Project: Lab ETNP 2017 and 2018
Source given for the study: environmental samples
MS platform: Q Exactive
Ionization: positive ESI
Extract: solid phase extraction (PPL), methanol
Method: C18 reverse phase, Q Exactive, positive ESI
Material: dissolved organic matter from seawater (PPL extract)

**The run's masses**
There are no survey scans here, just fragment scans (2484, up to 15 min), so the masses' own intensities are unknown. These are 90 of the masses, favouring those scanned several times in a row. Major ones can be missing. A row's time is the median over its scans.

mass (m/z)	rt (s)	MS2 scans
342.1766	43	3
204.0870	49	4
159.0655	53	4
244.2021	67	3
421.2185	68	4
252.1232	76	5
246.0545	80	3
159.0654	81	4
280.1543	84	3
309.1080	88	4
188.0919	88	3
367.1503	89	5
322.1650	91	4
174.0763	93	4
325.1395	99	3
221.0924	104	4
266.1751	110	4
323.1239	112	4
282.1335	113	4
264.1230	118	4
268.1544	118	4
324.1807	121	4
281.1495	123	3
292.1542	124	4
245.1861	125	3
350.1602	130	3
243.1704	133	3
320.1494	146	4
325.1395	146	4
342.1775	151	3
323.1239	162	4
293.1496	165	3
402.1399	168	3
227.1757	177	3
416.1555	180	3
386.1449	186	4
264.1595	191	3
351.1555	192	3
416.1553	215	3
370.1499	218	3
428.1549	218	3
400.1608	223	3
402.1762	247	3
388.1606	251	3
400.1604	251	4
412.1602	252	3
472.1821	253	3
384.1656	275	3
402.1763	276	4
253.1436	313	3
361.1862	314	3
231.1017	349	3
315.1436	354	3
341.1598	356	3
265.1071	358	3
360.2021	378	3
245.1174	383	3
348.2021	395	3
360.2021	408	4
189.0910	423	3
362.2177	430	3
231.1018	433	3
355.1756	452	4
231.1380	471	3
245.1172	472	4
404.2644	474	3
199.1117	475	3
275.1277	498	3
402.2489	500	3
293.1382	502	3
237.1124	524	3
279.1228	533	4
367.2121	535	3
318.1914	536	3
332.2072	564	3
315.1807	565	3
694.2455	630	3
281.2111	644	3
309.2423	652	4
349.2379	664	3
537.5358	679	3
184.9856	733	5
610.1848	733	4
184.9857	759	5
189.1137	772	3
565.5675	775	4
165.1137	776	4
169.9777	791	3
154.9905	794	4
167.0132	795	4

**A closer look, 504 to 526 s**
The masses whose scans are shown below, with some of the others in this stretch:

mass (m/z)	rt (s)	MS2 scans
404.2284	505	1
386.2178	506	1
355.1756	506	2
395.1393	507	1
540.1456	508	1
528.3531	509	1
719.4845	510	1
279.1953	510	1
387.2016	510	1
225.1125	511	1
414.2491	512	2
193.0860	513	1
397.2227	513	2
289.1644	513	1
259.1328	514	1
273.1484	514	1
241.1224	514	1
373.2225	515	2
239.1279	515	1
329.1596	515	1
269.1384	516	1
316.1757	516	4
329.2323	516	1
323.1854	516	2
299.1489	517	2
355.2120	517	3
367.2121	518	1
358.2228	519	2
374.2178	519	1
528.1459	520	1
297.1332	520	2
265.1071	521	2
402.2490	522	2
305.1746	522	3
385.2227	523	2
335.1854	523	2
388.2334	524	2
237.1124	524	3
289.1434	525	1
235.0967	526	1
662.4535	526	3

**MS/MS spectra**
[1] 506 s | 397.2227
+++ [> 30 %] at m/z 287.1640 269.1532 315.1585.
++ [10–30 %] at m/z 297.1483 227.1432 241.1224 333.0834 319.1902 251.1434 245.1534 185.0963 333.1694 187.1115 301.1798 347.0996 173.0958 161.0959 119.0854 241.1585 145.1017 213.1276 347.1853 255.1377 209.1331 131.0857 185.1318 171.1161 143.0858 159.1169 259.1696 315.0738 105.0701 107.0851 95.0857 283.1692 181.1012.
Ion C21H33O7+, likely [M+H]+ of C21H32O7; structure open.

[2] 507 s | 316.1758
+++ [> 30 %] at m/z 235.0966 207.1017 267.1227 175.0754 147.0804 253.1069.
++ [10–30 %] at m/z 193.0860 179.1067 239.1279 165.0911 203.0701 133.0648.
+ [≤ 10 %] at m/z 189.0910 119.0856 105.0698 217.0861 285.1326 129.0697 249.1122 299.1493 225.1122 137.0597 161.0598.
Ion C15H26NO6+, likely [M+NH4]+ of C15H22O6; structure open.

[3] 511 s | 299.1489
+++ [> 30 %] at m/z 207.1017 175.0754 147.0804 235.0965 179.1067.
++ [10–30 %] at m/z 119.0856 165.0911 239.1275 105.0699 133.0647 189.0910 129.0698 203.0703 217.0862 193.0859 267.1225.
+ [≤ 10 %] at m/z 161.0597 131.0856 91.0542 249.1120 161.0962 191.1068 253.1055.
Ion C15H23O6+, likely [M+H]+ of C15H22O6; structure open.

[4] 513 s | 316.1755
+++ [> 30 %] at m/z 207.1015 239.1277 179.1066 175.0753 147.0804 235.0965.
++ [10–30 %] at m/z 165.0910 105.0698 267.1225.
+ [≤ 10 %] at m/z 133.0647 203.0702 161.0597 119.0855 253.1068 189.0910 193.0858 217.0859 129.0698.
Ion C15H26NO6+, likely [M+NH4]+ of C15H22O6; structure open.

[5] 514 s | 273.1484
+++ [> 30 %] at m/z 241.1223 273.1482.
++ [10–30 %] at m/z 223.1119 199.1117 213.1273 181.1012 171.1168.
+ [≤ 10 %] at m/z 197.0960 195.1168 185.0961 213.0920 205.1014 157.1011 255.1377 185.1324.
Composition C17H21O3+; not identified further.

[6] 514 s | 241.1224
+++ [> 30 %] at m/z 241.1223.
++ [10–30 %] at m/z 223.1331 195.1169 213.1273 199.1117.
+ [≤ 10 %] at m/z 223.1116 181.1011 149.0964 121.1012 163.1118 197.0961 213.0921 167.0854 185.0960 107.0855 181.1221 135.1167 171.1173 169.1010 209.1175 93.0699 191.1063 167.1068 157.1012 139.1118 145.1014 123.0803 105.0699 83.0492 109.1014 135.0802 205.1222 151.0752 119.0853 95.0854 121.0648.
Losses from the precursor: H2O to 223.1116, CO to 213.1273, C2H2O to 199.1117, CH2O2 to 195.1169. Composition C16H17O2+; not identified further.

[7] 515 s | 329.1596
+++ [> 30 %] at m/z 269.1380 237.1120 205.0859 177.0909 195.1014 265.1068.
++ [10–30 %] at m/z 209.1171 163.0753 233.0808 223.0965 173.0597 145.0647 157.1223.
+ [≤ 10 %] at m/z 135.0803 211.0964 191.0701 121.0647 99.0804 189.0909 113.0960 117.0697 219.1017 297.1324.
Ion C16H25O7+, likely [M+H]+ of C16H24O7; structure open.

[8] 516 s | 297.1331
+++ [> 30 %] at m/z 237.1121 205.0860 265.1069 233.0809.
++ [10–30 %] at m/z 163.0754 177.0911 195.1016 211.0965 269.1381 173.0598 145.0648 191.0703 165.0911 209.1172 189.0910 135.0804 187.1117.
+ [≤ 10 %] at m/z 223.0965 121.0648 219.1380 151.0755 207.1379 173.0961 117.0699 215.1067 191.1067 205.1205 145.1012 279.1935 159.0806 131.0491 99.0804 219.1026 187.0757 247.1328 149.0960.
Composition C15H21O6+; not identified further.

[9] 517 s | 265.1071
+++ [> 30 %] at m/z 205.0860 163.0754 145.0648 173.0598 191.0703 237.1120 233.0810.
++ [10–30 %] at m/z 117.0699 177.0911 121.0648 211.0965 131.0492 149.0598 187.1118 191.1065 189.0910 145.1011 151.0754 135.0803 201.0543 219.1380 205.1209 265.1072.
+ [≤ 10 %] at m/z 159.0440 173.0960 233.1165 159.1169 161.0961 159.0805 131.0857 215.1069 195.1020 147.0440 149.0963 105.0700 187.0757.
Composition C14H17O5+; not identified further.

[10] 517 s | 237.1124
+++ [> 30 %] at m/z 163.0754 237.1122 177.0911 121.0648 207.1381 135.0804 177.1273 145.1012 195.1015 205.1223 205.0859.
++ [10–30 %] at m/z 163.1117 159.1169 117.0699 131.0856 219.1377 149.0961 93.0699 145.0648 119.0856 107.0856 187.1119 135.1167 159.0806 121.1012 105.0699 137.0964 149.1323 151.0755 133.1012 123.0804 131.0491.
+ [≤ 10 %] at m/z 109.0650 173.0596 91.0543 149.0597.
Composition C13H17O4+; not identified further.

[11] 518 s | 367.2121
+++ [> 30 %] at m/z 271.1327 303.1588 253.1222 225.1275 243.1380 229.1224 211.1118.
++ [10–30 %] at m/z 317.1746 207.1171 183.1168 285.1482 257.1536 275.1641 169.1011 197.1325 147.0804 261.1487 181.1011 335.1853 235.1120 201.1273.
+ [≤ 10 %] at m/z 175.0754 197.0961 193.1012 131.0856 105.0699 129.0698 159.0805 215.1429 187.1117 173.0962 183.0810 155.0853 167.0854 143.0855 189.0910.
Ion C20H31O6+, likely [M+H]+ of C20H30O6; structure open.

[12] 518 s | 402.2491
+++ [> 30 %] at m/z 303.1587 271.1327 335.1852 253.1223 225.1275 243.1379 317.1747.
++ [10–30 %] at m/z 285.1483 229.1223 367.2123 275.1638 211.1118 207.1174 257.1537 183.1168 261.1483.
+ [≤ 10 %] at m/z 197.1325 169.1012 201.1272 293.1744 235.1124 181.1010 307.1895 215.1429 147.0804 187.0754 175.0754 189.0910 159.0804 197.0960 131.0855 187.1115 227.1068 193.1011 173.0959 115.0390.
Ion C20H36NO7+, likely [M+NH4]+ of C20H32O7; structure open.

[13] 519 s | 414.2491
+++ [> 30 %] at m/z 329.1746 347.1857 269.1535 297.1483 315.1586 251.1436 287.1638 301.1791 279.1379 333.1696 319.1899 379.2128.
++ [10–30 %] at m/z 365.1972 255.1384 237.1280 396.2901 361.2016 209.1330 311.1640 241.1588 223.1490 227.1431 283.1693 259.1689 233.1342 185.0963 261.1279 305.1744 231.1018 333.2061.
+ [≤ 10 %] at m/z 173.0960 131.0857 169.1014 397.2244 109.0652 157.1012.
This mass peaks at the same time as that of scan 1, and the two masses fit one molecule, C21H32O7, as [M+H]+ there and [M+NH4]+ here. The ion is then C21H36NO7+.

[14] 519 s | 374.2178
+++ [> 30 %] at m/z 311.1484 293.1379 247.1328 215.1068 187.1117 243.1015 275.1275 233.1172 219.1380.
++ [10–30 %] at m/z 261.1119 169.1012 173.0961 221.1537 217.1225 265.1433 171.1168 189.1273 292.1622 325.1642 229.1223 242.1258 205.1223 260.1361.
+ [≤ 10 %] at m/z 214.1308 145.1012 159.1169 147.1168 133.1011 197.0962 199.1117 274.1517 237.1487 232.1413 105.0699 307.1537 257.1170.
Ion C18H32NO7+, likely [M+NH4]+ of C18H28O7; structure open.

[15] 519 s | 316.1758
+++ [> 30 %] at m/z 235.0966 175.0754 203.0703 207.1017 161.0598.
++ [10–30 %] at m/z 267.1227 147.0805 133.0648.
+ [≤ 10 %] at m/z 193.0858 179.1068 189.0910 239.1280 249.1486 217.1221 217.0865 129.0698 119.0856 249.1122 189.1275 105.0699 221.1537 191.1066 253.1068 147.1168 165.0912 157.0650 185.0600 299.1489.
Ion C15H26NO6+, likely [M+NH4]+ of C15H22O6; structure open.

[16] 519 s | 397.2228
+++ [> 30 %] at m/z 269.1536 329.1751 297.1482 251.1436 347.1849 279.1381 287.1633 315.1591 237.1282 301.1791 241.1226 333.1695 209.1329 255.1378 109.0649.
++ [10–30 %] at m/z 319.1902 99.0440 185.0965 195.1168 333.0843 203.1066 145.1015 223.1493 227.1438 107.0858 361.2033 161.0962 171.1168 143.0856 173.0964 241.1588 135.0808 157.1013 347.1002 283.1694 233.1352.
Ion C21H33O7+, likely [M+H]+ of C21H32O7; structure open.

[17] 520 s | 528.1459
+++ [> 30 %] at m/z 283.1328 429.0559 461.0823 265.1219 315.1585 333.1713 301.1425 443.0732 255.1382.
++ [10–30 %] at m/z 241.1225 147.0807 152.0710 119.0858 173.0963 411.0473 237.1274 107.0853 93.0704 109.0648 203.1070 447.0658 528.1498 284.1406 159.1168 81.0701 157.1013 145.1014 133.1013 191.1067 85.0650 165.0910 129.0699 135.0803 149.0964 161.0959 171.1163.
By mass alone: 152.0710 C8H10NO2+, 119.0858 C9H11+, 109.0648 C7H9O+, 107.0853 C8H11+, 93.0704 C7H9+. Formula candidates: C21H26N3O13+ 0.12. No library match.

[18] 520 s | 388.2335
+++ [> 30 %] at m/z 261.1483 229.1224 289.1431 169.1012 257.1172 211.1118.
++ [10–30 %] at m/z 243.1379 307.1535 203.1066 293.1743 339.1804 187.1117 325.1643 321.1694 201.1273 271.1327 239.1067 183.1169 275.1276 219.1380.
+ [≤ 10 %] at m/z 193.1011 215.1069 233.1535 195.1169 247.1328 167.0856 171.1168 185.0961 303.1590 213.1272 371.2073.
Ion C19H34NO7+, likely [M+NH4]+ of C19H30O7; structure open.

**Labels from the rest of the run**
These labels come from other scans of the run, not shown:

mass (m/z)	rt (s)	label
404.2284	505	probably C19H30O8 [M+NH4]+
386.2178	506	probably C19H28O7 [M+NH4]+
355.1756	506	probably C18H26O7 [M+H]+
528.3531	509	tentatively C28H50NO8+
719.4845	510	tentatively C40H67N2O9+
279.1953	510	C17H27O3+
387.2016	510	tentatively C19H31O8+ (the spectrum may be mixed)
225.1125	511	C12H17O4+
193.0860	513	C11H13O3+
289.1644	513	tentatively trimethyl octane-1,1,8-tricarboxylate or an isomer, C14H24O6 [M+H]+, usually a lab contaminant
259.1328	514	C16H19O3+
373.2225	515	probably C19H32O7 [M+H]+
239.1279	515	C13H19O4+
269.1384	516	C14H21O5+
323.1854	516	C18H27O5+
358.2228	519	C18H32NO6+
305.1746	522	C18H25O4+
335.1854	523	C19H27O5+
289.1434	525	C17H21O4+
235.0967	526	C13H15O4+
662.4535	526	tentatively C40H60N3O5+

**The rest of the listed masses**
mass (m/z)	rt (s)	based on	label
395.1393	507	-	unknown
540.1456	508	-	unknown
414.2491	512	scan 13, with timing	probably [M+NH4]+ of the molecule that gives 397.2227 (C21H32O7)
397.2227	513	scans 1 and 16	probably C21H32O7 [M+H]+
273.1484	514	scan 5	C17H21O3+
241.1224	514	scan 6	C16H17O2+
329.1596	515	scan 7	probably C16H24O7 [M+H]+
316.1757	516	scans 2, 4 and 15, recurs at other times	probably C15H22O6 [M+NH4]+ (perhaps background, or a peak's tail)
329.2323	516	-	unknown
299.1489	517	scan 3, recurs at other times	probably C15H22O6 [M+H]+ (perhaps background, or a peak's tail)
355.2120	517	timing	probably [M+H-H2O]+ of the molecule that gives 373.2225 (C19H32O7)
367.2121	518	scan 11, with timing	probably [M+H-H2O]+ of the molecule that gives 402.2490 (C20H32O7)
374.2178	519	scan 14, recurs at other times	probably C18H28O7 [M+NH4]+ (perhaps background, or a peak's tail)
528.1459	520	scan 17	unknown
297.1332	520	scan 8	C15H21O6+
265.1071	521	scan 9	C14H17O5+
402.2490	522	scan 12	probably C20H32O7 [M+NH4]+
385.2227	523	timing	probably [M+H]+ of the molecule that gives 402.2490 (C20H32O7)
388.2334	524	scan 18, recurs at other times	probably C19H30O7 [M+NH4]+ (perhaps background, or a peak's tail)
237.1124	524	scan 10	C13H17O4+

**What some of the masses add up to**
- At 513 s, 2 masses probably come from one molecule, C21H32O7: 397.2227 [M+H]+ and 414.2491 [M+NH4]+.
- At 515 s, 2 masses probably come from one molecule, C19H32O7: 373.2225 [M+H]+ and 355.2120 [M+H-H2O]+.
- At 522 s, 3 masses probably come from one molecule, C20H32O7: 402.2490 [M+NH4]+, 385.2227 [M+H]+ and 367.2121 [M+H-H2O]+.